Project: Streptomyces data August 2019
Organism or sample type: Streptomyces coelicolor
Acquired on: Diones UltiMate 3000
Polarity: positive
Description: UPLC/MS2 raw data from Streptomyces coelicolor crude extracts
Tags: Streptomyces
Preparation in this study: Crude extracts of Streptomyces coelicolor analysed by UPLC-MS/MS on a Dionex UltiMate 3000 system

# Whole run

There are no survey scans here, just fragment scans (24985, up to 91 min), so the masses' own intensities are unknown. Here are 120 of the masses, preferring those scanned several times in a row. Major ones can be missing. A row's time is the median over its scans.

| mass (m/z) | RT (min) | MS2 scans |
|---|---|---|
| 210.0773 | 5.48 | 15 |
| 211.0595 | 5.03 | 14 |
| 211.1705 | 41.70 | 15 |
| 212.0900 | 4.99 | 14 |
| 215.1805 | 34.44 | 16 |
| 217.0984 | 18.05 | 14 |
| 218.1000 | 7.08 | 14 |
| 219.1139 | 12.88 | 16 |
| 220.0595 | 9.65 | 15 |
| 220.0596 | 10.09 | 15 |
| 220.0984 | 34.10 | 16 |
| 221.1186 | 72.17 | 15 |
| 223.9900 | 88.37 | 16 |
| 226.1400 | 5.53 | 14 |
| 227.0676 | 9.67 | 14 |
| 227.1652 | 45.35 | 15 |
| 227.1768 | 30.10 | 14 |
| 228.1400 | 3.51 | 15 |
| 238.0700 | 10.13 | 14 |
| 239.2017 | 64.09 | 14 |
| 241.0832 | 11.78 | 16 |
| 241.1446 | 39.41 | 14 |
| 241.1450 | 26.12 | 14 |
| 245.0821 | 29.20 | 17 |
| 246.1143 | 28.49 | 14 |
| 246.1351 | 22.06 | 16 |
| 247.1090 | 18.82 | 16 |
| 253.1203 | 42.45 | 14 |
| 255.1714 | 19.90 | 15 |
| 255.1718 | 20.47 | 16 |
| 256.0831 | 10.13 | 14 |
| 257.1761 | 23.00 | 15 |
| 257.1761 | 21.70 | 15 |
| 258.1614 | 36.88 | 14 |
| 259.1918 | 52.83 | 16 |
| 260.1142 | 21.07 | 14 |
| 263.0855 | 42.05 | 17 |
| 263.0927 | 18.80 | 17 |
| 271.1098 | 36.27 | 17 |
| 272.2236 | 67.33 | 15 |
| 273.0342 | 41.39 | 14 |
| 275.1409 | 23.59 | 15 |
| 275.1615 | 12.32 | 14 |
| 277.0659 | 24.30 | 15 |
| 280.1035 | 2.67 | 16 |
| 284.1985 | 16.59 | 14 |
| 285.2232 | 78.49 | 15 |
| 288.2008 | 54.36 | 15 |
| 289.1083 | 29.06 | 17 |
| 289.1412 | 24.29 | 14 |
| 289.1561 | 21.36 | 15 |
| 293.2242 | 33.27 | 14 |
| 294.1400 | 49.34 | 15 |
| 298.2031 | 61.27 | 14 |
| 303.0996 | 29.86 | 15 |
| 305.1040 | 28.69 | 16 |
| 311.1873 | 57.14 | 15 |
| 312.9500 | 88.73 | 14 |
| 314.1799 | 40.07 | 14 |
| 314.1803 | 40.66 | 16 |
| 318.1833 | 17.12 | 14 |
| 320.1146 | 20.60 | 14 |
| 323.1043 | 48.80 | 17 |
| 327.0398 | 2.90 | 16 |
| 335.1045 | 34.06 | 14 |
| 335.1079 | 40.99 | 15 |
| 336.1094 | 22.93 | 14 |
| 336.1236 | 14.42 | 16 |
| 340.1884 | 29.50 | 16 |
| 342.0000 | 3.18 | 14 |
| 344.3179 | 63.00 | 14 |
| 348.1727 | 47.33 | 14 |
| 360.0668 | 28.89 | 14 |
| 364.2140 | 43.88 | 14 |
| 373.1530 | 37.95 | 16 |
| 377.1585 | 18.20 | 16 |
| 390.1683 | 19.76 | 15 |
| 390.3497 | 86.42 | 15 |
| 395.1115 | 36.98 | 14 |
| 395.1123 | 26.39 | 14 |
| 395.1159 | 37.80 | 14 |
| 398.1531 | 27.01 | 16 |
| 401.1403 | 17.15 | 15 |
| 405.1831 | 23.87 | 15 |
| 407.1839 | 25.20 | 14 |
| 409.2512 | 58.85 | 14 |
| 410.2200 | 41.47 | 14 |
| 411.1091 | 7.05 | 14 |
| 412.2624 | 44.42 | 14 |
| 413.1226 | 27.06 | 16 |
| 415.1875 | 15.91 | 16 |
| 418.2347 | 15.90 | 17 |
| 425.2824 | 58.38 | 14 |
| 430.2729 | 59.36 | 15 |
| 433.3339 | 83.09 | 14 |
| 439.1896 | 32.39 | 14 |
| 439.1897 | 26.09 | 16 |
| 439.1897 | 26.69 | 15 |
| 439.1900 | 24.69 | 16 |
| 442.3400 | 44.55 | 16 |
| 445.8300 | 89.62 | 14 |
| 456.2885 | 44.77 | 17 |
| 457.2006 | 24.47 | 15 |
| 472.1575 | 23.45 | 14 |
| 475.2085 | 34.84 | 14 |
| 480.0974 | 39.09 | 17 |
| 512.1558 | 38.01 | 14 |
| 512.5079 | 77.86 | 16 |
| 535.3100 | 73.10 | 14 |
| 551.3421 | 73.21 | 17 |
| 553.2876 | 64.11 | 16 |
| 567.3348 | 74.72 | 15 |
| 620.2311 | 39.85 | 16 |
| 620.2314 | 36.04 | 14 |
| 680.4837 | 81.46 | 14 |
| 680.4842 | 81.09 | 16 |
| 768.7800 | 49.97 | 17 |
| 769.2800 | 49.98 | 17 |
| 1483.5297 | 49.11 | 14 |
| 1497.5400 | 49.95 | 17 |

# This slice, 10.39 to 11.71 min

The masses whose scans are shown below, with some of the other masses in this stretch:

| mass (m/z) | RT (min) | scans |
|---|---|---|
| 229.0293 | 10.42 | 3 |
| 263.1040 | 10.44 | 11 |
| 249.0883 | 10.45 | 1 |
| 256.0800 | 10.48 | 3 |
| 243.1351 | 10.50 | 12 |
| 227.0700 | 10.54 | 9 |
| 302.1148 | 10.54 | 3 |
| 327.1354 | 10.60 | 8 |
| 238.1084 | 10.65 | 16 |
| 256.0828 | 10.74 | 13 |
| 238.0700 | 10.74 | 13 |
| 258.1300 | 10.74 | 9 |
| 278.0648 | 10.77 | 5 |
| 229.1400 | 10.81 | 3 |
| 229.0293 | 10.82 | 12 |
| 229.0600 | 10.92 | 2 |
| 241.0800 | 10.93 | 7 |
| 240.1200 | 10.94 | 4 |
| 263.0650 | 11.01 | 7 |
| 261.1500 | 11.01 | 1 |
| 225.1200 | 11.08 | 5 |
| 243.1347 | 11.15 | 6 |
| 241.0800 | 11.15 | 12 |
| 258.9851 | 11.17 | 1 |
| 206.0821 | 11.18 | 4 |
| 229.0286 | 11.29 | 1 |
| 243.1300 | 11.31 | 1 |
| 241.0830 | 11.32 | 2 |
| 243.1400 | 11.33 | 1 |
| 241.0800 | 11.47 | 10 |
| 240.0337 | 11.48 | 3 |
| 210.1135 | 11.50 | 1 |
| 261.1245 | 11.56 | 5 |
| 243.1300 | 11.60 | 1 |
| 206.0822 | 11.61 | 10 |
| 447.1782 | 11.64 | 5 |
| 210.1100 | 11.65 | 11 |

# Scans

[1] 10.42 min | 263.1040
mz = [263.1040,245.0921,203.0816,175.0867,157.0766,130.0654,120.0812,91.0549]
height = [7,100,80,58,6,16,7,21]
Tentatively O=C(O)CC1NC(=O)C(Cc2ccccc2)NC1=O or a related isomer (C13H14N2O4, [M+H]+). Likely class: Carboxylic acids and derivatives.
Peak assignments: 263.1040 = C13H15N2O4+ (precursor); 245.0921 = C13H13N2O3+; 203.0816 = C11H11N2O2+; 175.0867 = C10H11N2O+; 157.0766 = C10H9N2+; 130.0654 = C9H8N+; 120.0812 = C8H10N+; 91.0549 = C7H7+

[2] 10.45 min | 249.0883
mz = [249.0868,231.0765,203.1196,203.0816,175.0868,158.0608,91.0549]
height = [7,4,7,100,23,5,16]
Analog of (2-oxo-2,3-dihydro-1H-indol-3-yl)acetic acid (O=C(O)CC1C(=O)Nc2ccccc21); mass difference +57.0215, +C2H3NO. 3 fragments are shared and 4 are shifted. That gives C12H12N2O4 ([M+H]+). The formula is firmer than the structure.
Peak assignments: 249.0868 = C12H13N2O4+ (precursor); 231.0765 = C12H11N2O3+; 203.0816 = C11H11N2O2+; 175.0868 = C10H11N2O+; 158.0608 = C10H8NO+; 91.0549 = C7H7+

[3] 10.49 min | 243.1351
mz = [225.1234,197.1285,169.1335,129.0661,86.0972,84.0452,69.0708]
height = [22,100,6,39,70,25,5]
Ion C11H19N2O4+, likely [M+H]+ of C11H18N2O4; structure open. Likely class: Carboxylic acids and derivatives.
Candidates for C11H18N2O4 [M+H]+, with the chance of each: 0.07 3-(5-butan-2-yl-3,6-dioxopiperazin-2-yl)propanoic acid, CCC(C)C1NC(=O)C(CCC(=O)O)NC1=O; 0.06 PyroglutamylIsoleucine, CCC(C)C(NC(=O)C1CCC(=O)N1)C(=O)O; 0.05 Pyroglutamylleucine, CC(C)CC(NC(=O)C1CCC(=O)N1)C(=O)O; 0.82 not listed
Peak assignments: 225.1234 = C11H17N2O3+; 197.1285 = C10H17N2O2+; 169.1335 = C9H17N2O+; 129.0661 = C5H9N2O2+; 86.0972 = C5H12N+; 84.0452 = C4H6NO+; 69.0708 = C5H9+

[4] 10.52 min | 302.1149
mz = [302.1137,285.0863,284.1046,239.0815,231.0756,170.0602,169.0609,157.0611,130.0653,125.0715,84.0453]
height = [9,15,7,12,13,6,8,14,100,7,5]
Ion C15H16N3O4+, likely [M+H]+ of C15H15N3O4; structure open.
Peak assignments: 302.1137 = C15H16N3O4+ (precursor); 285.0863 = C15H13N2O4+; 284.1046 = C15H14N3O3+; 239.0815 = C14H11N2O2+; 170.0602 = C11H8NO+; 169.0609 = C7H9N2O3+; 157.0611 = C6H9N2O3+; 130.0653 = C9H8N+; 125.0715 = C6H9N2O+; 84.0453 = C4H6NO+

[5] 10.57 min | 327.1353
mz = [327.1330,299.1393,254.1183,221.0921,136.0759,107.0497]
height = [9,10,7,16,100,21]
Tentatively O=C1NC(Cc2ccc(O)cc2)C(=O)NC1Cc1ccc(O)cc1 or a related isomer (C18H18N2O4, [M+H]+). Likely class: Carboxylic acids and derivatives.
Candidates for C18H18N2O4 [M+H]+, with the chance of each: 0.46 O=C1NC(Cc2ccc(O)cc2)C(=O)NC1Cc1ccc(O)cc1; 0.54 not listed
Peak assignments: 327.1330 = C18H19N2O4+ (precursor); 299.1393 = C17H19N2O3+; 254.1183 = C16H16NO2+; 221.0921 = C11H13N2O3+; 136.0759 = C8H10NO+; 107.0497 = C7H7O+

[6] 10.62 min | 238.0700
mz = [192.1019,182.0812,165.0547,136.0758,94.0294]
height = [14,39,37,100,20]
Tentative composition C11H12NO5+.
Peak assignments: 182.0812 = C9H12NO3+; 165.0547 = C9H9O3+; 136.0758 = C8H10NO+; 94.0294 = C5H4NO+

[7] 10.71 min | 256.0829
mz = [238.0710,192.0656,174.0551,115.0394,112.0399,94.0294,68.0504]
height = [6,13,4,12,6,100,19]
Ion C11H14NO6+, likely [M+H]+ of C11H13NO6; structure open.
Peak assignments: 238.0710 = C11H12NO5+; 192.0656 = C10H10NO3+; 174.0551 = C10H8NO2+; 115.0394 = C5H7O3+; 112.0399 = C5H6NO2+; 94.0294 = C5H4NO+; 68.0504 = C4H6N+

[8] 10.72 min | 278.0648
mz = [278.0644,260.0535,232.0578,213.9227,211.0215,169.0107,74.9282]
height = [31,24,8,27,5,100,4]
Comes out with scan 7, and the two masses fit one molecule, C11H13NO6, as [M+H]+ there and [M+Na]+ here. The ion is then C11H13NNaO6+.
Peak assignments: 278.0644 = C11H13NNaO6+ (precursor); 260.0535 = C11H11NNaO5+; 232.0578 = C10H11NNaO4+; 211.0215 = C7H8NaO6+; 169.0107 = C5H6NaO5+

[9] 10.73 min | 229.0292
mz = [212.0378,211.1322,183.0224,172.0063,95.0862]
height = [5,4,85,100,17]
Ion C8H9N2O4S+, likely [M+H]+ of C8H8N2O4S; structure open. Likely class: Carboxylic acids and derivatives.
Candidates for C8H8N2O4S [M+H]+, with the chance of each: 0.20 CC(=O)c1nc(C(=O)NCC(=O)O)cs1 (in silico); 0.80 not listed
Peak assignments: 183.0224 = C7H7N2O2S+; 172.0063 = C6H6NO3S+

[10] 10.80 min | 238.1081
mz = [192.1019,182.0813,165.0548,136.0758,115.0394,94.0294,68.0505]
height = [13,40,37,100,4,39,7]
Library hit: CCC(=O)NC(Cc1ccc(O)cc1)C(=O)O; C12H15NO4; [M+H]+.
Peak assignments: 192.1019 = C11H14NO2+; 182.0813 = C9H12NO3+ from *NC(Cc1ccc(O)cc1)C(=O)O; 165.0548 = C9H9O3+ from *C(Cc1ccc(O)cc1)C(=O)O; 136.0758 = C8H10NO+ tyrosine immonium; 115.0394 = C5H7O3+; 94.0294 = C5H4NO+; 68.0505 = C4H6N+

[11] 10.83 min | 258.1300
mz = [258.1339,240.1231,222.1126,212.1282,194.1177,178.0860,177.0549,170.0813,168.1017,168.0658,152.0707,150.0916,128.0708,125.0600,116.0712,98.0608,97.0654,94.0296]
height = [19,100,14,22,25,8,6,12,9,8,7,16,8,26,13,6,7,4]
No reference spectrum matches. No confident formula. By mass alone: 116.0712 C5H10NO2+.

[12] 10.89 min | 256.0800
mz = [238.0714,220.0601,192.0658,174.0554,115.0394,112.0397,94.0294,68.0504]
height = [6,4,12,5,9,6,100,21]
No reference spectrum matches. Ranked ion formulas (unconfirmed): C9H15NNaO6+, score 0.27. By mass alone: 115.0394 C5H7O3+, 112.0397 C5H6NO2+, 94.0294 C5H4NO+, 68.0504 C4H6N+.

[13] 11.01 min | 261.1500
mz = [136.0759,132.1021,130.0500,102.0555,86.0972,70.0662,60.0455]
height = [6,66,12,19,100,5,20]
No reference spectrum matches. No confident formula. By mass alone: 86.0972 C5H12N+, 60.0455 C2H6NO+. Often a marker: 86.0972 (leucine or isoleucine immonium); isomers are possible.

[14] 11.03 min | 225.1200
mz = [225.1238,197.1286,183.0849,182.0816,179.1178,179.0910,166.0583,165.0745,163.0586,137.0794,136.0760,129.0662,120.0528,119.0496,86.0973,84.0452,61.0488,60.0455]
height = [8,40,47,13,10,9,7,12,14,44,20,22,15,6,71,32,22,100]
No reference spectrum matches. No confident formula. By mass alone: 129.0662 C5H9N2O2+, 86.0973 C5H12N+, 84.0452 C4H6NO+, 60.0455 C2H6NO+. Often a marker: 86.0973 (leucine or isoleucine immonium), 84.0452 (glutamate or glutamine fragment); isomers are possible.

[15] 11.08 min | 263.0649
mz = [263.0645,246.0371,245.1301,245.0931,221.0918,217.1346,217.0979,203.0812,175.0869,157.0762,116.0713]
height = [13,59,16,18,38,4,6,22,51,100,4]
Tentative composition C10H12N2NaO5+. This ion alone may not settle the call. Some main peaks are unassigned, so the spectrum may be mixed.

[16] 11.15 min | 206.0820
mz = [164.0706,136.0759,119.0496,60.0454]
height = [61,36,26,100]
Composition C11H12NO3+; not identified further.
Peak assignments: 164.0706 = C9H10NO2+; 136.0759 = C8H10NO+; 119.0496 = C8H7O+; 60.0454 = C2H6NO+

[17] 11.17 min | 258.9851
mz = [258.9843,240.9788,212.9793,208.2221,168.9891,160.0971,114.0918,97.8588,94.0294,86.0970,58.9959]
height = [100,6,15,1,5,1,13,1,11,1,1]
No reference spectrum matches. No confident formula. Neutral losses: CH2O2 to 212.9793.

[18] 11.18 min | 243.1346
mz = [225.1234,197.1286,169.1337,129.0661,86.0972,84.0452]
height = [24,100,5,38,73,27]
Ion C11H19N2O4+, likely [M+H]+ of C11H18N2O4; structure open. Likely class: Carboxylic acids and derivatives.
Candidates for C11H18N2O4 [M+H]+, with the chance of each: 0.07 3-(5-butan-2-yl-3,6-dioxopiperazin-2-yl)propanoic acid, CCC(C)C1NC(=O)C(CCC(=O)O)NC1=O; 0.06 PyroglutamylIsoleucine, CCC(C)C(NC(=O)C1CCC(=O)N1)C(=O)O; 0.05 Pyroglutamylleucine, CC(C)CC(NC(=O)C1CCC(=O)N1)C(=O)O; 0.82 not listed
Peak assignments: 225.1234 = C11H17N2O3+; 197.1286 = C10H17N2O2+; 169.1337 = C9H17N2O+; 129.0661 = C5H9N2O2+; 86.0972 = C5H12N+; 84.0452 = C4H6NO+

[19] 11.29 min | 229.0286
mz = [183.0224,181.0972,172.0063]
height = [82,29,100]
Ion C8H9N2O4S+, likely [M+H]+ of C8H8N2O4S; structure open. Likely class: Carboxylic acids and derivatives.
Candidates for C8H8N2O4S [M+H]+, with the chance of each: 0.20 CC(=O)c1nc(C(=O)NCC(=O)O)cs1 (in silico); 0.80 not listed
Peak assignments: 183.0224 = C7H7N2O2S+; 172.0063 = C6H6NO3S+

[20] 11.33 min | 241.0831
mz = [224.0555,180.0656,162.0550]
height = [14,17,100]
Composition C10H13N2O5+; not identified further.
Peak assignments: 224.0555 = C10H10NO5+; 180.0656 = C9H10NO3+; 162.0550 = C9H8NO2+

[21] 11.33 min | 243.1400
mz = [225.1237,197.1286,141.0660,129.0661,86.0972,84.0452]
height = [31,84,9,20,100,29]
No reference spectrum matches. No confident formula.

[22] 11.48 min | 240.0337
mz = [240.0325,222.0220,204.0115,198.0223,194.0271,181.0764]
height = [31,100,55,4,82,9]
Ion C10H10NO4S+, likely [M+H]+ of C10H9NO4S; structure open.
Candidates for C10H9NO4S [M+H]+, with the chance of each: 0.19 3-(1,3-benzothiazol-2-yl)-2,3-dihydroxypropanoic acid, O=C(O)C(O)C(O)c1nc2ccccc2s1; 0.81 not listed
Peak assignments: 240.0325 = C10H10NO4S+ (precursor); 222.0220 = C10H8NO3S+; 204.0115 = C10H6NO2S+; 198.0223 = C8H8NO3S+; 194.0271 = C9H8NO2S+

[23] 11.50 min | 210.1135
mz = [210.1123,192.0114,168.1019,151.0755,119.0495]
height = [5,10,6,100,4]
C11H15NO3, [M+H]+, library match (level 2). SMILES COc1cc(CCNC(C)=O)ccc1O.
Peak assignments: 210.1123 = C11H16NO3+ (precursor); 168.1019 = C9H14NO2+; 151.0755 = C9H11O2+ from *CCc1ccc(O)c(OC)c1; 119.0495 = C8H7O+

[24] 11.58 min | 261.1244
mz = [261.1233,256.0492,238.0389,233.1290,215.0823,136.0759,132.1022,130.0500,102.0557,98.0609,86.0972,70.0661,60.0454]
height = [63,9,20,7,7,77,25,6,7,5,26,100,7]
Composition C14H17N2O3+; not identified further. Likely class: Carboxylic acids and derivatives.
Peak assignments: 261.1233 = C14H17N2O3+ (precursor); 233.1290 = C13H17N2O2+; 215.0823 = C12H11N2O2+; 136.0759 = C8H10NO+; 130.0500 = C5H8NO3+; 102.0557 = C4H8NO2+; 98.0609 = C5H8NO+; 86.0972 = C5H12N+; 70.0661 = C4H8N+; 60.0454 = C2H6NO+

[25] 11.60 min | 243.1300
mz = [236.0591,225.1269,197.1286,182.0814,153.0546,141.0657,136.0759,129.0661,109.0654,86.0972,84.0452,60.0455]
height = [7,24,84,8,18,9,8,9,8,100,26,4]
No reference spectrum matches. No confident formula. By mass alone: 86.0972 C5H12N+, 84.0452 C4H6NO+. Often a marker: 86.0972 (leucine or isoleucine immonium), 84.0452 (glutamate or glutamine fragment); isomers are possible.

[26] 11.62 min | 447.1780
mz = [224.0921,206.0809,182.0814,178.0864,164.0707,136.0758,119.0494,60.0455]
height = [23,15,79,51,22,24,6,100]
Composition C22H27N2O8+; not identified further.
Candidates for C11H13NO4 [2M+H]+, with the chance of each: 0.12 3-acetamido-2-hydroxy-3-phenylpropanoic acid, CC(=O)NC(c1ccccc1)C(O)C(=O)O (in silico); 0.88 not listed
Peak assignments: 224.0921 = C11H14NO4+; 206.0809 = C11H12NO3+; 182.0814 = C9H12NO3+; 178.0864 = C10H12NO2+; 164.0707 = C9H10NO2+; 136.0758 = C8H10NO+; 119.0494 = C8H7O+; 60.0455 = C2H6NO+

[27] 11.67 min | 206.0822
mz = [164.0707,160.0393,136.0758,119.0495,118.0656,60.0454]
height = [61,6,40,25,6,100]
Composition C11H12NO3+; not identified further. Possibly formed in the source.
Peak assignments: 164.0707 = C9H10NO2+; 160.0393 = C9H6NO2+; 136.0758 = C8H10NO+; 119.0495 = C8H7O+; 118.0656 = C8H8N+; 60.0454 = C2H6NO+

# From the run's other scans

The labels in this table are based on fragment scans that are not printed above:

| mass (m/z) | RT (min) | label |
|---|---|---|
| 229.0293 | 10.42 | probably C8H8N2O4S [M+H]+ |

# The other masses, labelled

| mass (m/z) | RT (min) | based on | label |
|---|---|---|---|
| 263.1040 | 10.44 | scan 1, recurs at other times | tentatively O=C(O)CC1NC(=O)C(Cc2ccccc2)NC1=O or an isomer, C13H14N2O4 [M+H]+ (perhaps background, or a peak's tail) |
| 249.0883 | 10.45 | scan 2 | probably C12H12N2O4 [M+H]+ |
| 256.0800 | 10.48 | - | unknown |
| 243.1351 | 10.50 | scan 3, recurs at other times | probably C11H18N2O4 [M+H]+ (perhaps background, or a peak's tail) |
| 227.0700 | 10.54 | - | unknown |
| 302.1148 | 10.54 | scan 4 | probably C15H15N3O4 [M+H]+ |
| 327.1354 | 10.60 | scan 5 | tentatively O=C1NC(Cc2ccc(O)cc2)C(=O)NC1Cc1ccc(O)cc1 or an isomer, C18H18N2O4 [M+H]+ |
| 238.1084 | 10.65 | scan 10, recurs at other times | putatively CCC(=O)NC(Cc1ccc(O)cc1)C(=O)O, C12H15NO4 [M+H]+ (perhaps background, or a peak's tail) |
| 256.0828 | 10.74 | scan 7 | probably C11H13NO6 [M+H]+ |
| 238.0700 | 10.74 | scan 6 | tentatively C11H12NO5+ |
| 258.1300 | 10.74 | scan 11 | unknown |
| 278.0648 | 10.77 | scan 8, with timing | probably [M+Na]+ of the molecule that gives 256.0828 (C11H13NO6) |
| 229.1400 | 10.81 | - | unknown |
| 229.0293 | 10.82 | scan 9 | probably C8H8N2O4S [M+H]+ |
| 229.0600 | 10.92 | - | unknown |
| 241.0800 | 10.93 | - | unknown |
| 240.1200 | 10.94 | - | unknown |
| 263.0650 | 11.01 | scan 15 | tentatively C10H12N2NaO5+ (the spectrum may be mixed) |
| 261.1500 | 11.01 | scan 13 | unknown |
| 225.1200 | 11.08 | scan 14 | unknown |
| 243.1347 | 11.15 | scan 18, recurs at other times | probably C11H18N2O4 [M+H]+ (perhaps background, or a peak's tail) |
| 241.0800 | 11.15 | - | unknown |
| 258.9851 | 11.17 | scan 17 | unknown |
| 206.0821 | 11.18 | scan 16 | C11H12NO3+ |
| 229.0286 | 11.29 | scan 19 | probably C8H8N2O4S [M+H]+ |
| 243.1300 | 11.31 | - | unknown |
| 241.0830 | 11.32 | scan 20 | C10H13N2O5+ |
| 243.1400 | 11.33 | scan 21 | unknown |
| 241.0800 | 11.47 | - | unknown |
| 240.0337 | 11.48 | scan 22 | probably C10H9NO4S [M+H]+ |
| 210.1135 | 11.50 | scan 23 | putatively COc1cc(CCNC(C)=O)ccc1O, C11H15NO3 [M+H]+ |
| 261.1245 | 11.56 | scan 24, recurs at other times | C14H17N2O3+ (perhaps background, or a peak's tail) |
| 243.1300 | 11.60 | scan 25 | unknown |
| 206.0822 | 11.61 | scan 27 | C11H12NO3+ |
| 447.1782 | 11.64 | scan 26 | C22H27N2O8+ |
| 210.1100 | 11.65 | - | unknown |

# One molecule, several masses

- At 10.74 min, 2 masses probably come from one molecule, C11H13NO6: 256.0828 [M+H]+ and 278.0648 [M+Na]+.